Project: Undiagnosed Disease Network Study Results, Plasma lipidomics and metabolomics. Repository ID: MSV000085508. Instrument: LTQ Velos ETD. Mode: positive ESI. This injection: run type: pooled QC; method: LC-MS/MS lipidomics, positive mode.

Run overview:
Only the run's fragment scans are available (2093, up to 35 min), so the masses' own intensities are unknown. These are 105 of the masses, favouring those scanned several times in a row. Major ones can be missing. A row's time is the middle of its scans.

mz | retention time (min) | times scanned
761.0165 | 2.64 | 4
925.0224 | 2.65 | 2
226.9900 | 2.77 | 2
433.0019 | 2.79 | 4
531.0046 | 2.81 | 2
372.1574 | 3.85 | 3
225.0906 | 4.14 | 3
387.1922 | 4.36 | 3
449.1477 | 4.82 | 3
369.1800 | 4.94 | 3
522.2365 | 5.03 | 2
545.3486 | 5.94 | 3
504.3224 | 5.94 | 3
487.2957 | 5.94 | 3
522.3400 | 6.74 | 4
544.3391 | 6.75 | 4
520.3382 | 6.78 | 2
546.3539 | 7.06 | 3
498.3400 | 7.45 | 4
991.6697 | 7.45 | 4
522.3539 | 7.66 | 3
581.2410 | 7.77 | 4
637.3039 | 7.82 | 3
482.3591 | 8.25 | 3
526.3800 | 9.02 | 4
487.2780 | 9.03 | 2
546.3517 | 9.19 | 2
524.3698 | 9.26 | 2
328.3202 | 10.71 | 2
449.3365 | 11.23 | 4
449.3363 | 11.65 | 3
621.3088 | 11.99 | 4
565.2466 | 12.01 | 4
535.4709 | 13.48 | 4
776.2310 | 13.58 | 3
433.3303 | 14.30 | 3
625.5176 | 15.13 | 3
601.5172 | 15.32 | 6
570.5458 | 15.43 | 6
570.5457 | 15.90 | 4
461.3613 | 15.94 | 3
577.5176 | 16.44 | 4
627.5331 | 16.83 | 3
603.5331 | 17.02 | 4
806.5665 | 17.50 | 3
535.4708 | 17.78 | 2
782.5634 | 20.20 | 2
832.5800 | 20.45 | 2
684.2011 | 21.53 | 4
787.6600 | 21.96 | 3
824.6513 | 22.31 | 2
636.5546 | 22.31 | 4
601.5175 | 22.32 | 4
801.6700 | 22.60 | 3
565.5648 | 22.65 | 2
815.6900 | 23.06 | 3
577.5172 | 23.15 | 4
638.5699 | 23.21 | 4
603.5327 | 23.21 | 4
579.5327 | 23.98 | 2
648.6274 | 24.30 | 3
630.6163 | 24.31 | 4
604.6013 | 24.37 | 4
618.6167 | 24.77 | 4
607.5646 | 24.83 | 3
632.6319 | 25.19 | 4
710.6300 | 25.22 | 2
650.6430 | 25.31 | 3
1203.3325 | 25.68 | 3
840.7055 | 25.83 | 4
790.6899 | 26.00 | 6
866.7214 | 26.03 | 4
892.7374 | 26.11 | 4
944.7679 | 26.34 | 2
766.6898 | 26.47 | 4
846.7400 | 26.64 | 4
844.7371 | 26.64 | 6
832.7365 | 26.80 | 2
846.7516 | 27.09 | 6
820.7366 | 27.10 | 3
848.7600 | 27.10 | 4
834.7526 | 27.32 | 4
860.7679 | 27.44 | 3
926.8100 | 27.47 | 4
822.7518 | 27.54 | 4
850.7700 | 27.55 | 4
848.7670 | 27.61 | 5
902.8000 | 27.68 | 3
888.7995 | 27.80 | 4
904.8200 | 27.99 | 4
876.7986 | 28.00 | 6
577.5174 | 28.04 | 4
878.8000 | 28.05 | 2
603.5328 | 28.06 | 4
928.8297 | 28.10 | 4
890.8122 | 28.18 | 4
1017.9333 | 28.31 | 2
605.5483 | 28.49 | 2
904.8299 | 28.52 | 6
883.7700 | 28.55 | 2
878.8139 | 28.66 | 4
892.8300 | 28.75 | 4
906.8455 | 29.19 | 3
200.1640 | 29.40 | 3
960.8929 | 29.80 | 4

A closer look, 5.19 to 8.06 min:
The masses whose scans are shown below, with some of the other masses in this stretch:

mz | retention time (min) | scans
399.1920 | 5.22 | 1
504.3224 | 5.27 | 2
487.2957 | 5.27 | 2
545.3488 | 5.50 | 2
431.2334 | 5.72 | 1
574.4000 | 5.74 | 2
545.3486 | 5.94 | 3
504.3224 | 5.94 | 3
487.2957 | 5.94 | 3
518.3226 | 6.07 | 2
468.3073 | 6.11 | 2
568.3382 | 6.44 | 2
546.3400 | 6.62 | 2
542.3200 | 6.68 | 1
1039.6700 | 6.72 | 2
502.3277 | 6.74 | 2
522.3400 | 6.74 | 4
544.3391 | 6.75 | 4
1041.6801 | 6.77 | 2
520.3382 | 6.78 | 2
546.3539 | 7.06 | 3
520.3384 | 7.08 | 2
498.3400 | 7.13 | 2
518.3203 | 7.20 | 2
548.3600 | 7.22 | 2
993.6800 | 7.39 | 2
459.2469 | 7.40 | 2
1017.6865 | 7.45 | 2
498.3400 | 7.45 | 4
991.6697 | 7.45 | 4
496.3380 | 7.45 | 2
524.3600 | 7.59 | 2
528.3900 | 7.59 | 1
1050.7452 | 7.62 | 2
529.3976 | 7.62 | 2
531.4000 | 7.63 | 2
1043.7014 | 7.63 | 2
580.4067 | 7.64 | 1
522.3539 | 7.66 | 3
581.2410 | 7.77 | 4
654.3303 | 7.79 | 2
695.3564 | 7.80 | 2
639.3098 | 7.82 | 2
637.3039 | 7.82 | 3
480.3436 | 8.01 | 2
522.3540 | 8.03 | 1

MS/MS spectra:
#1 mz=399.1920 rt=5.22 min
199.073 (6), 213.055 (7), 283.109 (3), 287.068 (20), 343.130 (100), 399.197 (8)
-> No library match. Tentative formulas, best first: C20H32O6P+ 0.65; C25H28NaO3+ 0.09. Top candidate: [M+H]+ of C20H31O6P. Assuming C20H32O6P+: peaks explained: 343.130 C16H24O6P+, 287.068 C12H16O6P+, 213.055 C13H9O3+, 199.073 C6H16O5P+. Mass differences fit C4H8 to 343.130.

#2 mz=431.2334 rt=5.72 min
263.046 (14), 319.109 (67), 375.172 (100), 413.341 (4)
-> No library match. Tentative formulas, best first: C25H36O4P+ 0.32. Mass differences fit C4H8 to 375.172.

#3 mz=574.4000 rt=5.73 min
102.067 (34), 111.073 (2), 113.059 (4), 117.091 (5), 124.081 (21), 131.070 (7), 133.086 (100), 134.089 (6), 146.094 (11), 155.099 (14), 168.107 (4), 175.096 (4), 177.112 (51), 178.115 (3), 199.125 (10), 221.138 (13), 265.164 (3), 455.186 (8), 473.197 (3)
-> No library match. Formula: undetermined. Low-mass fragments fit 133.086 C6H13O3+, 131.070 C6H11O3+, 117.091 C6H13O2+.

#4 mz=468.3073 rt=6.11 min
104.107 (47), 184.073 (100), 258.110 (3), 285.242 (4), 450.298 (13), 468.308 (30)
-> lysophosphatidylcholine; LPC 14:0; C22H46NO7P; [M+H]+.
Fragment ions: m/z 104.107 C5H14NO+; m/z 184.073 C5H15NO4P+; m/z 285.242 C17H33O3+; m/z 450.298 C22H45NO6P+ loss of H2O; m/z 468.308 C22H47NO7P+ (precursor)

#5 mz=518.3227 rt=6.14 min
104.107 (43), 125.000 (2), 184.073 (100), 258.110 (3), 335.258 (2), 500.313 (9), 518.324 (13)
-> lysophosphatidylcholine; LPC 18:3; C26H48NO7P; [M+H]+.
Fragment ions: m/z 104.107 C5H14NO+; m/z 184.073 C5H15NO4P+; m/z 500.313 C26H47NO6P+ loss of H2O; m/z 518.324 C26H49NO7P+ (precursor)

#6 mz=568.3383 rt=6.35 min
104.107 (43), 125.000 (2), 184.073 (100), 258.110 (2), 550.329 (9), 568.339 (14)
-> lysophosphatidylcholine; LPC 22:6; C30H50NO7P; [M+H]+.
Fragment ions: m/z 104.107 C5H14NO+; m/z 184.073 C5H15NO4P+; m/z 550.329 C30H49NO6P+ loss of H2O; m/z 568.339 C30H51NO7P+ (precursor)

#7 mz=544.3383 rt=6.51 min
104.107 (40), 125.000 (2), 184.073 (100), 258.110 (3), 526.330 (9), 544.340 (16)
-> Level 3: LPC 20:4 | C28H50NO7P | [M+H]+. Double-bond position and branching are not determined.
Fragment ions: m/z 104.107 C5H14NO+; m/z 184.073 C5H15NO4P+; m/z 526.330 C28H49NO6P+ loss of H2O; m/z 544.340 C28H51NO7P+ (precursor)

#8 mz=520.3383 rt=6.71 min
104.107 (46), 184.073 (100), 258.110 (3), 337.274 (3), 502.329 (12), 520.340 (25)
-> [M+H]+ of LPC 18:2, C26H50NO7P (rule-based lipid annotation).
Fragment ions: m/z 104.107 C5H14NO+; m/z 184.073 C5H15NO4P+; m/z 502.329 C26H49NO6P+ loss of H2O; m/z 520.340 C26H51NO7P+ (precursor)

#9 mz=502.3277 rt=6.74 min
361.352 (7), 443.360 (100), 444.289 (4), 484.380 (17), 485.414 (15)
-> Tentative composition C26H49NO6P+. This scan alone may not settle the call.

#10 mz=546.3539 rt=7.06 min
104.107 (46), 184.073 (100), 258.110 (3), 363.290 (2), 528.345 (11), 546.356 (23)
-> lysophosphatidylcholine; LPC 20:3; C28H52NO7P; [M+H]+.
Fragment ions: m/z 104.107 C5H14NO+; m/z 184.073 C5H15NO4P+; m/z 528.345 C28H51NO6P+ loss of H2O; m/z 546.356 C28H53NO7P+ (precursor)

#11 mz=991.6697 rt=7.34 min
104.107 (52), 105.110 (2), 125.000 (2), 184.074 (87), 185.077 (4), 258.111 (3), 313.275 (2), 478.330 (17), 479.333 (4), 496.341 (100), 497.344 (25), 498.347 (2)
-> Composition C48H101N2O14P2+; not identified further. (p = 0.98). Class: Glycerophospholipids.
Fragment ions: m/z 104.107 C5H14NO+; m/z 184.074 C5H15NO4P+

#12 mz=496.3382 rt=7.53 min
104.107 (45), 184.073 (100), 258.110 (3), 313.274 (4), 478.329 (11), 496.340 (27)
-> LPC 16:0, C24H50NO7P, [M+H]+; lysophosphatidylcholine by its class-specific fragments. Branching and the place of the chain on the backbone are not determined.
Fragment ions: m/z 104.107 C5H14NO+; m/z 184.073 C5H15NO4P+; m/z 478.329 C24H49NO6P+ loss of H2O; m/z 496.340 C24H51NO7P+ (precursor)

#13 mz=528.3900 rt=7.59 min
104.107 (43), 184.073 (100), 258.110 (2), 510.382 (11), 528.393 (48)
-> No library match. Tentative formulas, best first: C28H55N3O4P+ 0.09. Low-mass fragments fit 104.107 C5H14NO+.

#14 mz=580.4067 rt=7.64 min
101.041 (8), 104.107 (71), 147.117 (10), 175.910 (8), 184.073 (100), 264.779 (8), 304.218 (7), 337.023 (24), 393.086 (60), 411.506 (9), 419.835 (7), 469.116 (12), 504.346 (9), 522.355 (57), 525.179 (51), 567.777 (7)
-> Tentative composition C28H59N3O7P+. This scan alone may not settle the call. (p = 0.71).
Fragment ions: m/z 104.107 C5H14NO+; m/z 147.117 C11H15+; m/z 184.073 C5H15NO4P+; m/z 504.346 C26H51NO6P+ loss of C2H8N2O; m/z 522.355 C26H53NO7P+ loss of C2H6N2

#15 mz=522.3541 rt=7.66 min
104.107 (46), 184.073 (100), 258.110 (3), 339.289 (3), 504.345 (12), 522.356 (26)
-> Lipid: LPC 18:1 (C26H52NO7P, [M+H]+). The chain is known only by its carbons and double bonds.
Fragment ions: m/z 104.107 C5H14NO+; m/z 184.073 C5H15NO4P+; m/z 504.345 C26H51NO6P+ loss of H2O; m/z 522.356 C26H53NO7P+ (precursor)

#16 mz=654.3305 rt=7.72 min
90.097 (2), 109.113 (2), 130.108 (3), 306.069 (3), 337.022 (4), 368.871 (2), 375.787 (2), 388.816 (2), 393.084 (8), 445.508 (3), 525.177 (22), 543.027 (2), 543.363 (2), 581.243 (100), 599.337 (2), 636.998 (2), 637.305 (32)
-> Tentative composition C33H54NO8P2+. This spectrum alone may not be enough to confirm it. (p = 0.68).
Fragment ions: m/z 581.243 C29H43O8P2+ loss of C4H11N; m/z 637.305 C33H51O8P2+ loss of NH3
Structure candidates for C33H50O8P2 [M+NH4]+, most likely first: CC(C)(C)c1ccc(OP2(=O)OCC3(CO2)COP(=O)(Oc2ccc(C(C)(C)C)cc2C(C)(C)C)OC3)c(C(C)(C)C)c1: 34%; other: 66%

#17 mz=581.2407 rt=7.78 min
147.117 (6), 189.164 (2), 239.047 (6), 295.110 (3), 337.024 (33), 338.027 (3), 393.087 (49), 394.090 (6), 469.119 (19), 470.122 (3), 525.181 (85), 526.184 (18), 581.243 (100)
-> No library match. Formula: undetermined. Mass differences fit C4H8 to 525.181. Low-mass fragments fit 147.117 C11H15+.

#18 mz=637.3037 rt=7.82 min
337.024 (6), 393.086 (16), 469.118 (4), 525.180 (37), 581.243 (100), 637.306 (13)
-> Tentative composition C33H51O8P2+. This ion alone may not settle the call. (p = 0.69).
Fragment ions: m/z 337.024 C11H15O8P2+; m/z 393.086 C15H23O8P2+; m/z 469.118 C21H27O8P2+; m/z 525.180 C25H35O8P2+; m/z 581.243 C29H43O8P2+ loss of C4H8; m/z 637.306 C33H51O8P2+ (precursor)

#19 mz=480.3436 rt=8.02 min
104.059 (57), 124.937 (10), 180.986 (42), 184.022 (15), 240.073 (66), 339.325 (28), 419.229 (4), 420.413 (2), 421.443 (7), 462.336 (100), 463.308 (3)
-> Tentative composition C24H51NO6P+.

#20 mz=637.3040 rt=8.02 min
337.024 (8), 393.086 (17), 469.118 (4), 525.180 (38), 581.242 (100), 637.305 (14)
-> Tentative composition C33H51O8P2+. This ion alone may not settle the call. (p = 0.71).
Fragment ions: m/z 337.024 C11H15O8P2+; m/z 393.086 C15H23O8P2+; m/z 469.118 C21H27O8P2+; m/z 525.180 C25H35O8P2+; m/z 581.242 C29H43O8P2+ loss of C4H8; m/z 637.305 C33H51O8P2+ (precursor)

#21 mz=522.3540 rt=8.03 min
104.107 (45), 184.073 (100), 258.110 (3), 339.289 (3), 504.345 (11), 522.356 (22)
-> LPC 18:1, C26H52NO7P, [M+H]+; lysophosphatidylcholine by its class-specific fragments.
Fragment ions: m/z 104.107 C5H14NO+; m/z 184.073 C5H15NO4P+; m/z 504.345 C26H51NO6P+ loss of H2O; m/z 522.356 C26H53NO7P+ (precursor)

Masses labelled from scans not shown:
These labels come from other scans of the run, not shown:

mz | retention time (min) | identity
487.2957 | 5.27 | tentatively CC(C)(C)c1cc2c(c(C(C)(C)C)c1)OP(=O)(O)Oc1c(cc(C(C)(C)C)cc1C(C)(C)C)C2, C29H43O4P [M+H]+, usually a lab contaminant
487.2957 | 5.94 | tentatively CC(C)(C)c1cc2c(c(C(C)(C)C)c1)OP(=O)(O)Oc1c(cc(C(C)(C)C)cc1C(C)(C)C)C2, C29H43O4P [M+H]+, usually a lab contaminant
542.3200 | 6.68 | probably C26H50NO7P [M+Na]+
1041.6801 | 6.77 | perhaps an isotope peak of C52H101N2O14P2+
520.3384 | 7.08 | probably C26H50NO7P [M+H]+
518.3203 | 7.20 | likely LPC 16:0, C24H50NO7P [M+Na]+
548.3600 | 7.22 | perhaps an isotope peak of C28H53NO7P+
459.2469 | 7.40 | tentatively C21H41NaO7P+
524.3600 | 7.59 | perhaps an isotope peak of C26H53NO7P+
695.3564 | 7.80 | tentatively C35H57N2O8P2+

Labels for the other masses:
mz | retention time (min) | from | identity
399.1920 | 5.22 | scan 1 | unlabelled
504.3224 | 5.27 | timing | probably [M+NH4]+ of the molecule that gives 487.2957 (C29H43O4P), usually a lab contaminant
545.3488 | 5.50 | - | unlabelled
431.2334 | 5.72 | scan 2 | unlabelled
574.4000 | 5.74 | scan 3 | unlabelled
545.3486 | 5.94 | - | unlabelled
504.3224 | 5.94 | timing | probably [M+NH4]+ of the molecule that gives 487.2957 (C29H43O4P), usually a lab contaminant
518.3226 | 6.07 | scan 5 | LPC 18:3, C26H48NO7P [M+H]+
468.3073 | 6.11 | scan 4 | LPC 14:0, C22H46NO7P [M+H]+
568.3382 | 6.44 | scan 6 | LPC 22:6, C30H50NO7P [M+H]+
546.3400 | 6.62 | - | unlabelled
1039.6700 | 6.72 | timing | probably [2M+H]+ of the molecule that gives 520.3382 (LPC 18:2)
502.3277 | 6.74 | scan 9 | tentatively C26H49NO6P+
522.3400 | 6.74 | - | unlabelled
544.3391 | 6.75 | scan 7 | LPC 20:4, C28H50NO7P [M+H]+
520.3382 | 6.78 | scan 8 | LPC 18:2, C26H50NO7P [M+H]+
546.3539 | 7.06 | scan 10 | LPC 20:3, C28H52NO7P [M+H]+
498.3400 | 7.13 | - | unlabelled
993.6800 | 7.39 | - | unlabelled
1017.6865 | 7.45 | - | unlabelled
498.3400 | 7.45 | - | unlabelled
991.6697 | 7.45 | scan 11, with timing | probably [2M+H]+ of the molecule that gives 496.3380 (LPC 16:0)
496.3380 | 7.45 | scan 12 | LPC 16:0, C24H50NO7P [M+H]+
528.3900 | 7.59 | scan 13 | unlabelled
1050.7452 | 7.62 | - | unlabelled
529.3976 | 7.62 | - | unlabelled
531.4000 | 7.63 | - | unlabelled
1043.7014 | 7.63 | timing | probably [2M+H]+ of the molecule that gives 522.3539 (LPC 18:1)
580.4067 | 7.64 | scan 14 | tentatively C28H59N3O7P+
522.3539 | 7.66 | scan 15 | LPC 18:1, C26H52NO7P [M+H]+
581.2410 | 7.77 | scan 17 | unlabelled
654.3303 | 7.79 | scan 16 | tentatively C33H54NO8P2+
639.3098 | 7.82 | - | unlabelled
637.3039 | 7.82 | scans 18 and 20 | tentatively C33H51O8P2+
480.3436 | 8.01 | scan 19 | tentatively C24H51NO6P+
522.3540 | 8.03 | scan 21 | LPC 18:1, C26H52NO7P [M+H]+

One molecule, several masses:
- At 5.27 min, 2 masses probably come from one molecule, tentatively CC(C)(C)c1cc2c(c(C(C)(C)C)c1)OP(=O)(O)Oc1c(cc(C(C)(C)C)cc1C(C)(C)C)C2 (C29H43O4P), usually a lab contaminant: 487.2957 [M+H]+ and 504.3224 [M+NH4]+.
- At 5.94 min, 2 masses probably come from one molecule, tentatively CC(C)(C)c1cc2c(c(C(C)(C)C)c1)OP(=O)(O)Oc1c(cc(C(C)(C)C)cc1C(C)(C)C)C2 (C29H43O4P), usually a lab contaminant: 487.2957 [M+H]+ and 504.3224 [M+NH4]+.
- At 6.78 min, 2 masses probably come from one molecule, LPC 18:2 (C26H50NO7P): 520.3382 [M+H]+ and 1039.6700 [2M+H]+.
- At 7.45 min, 2 masses probably come from one molecule, LPC 16:0 (C24H50NO7P): 496.3380 [M+H]+ and 991.6697 [2M+H]+.
- At 7.66 min, 2 masses probably come from one molecule, LPC 18:1 (C26H52NO7P): 522.3539 [M+H]+ and 1043.7014 [2M+H]+.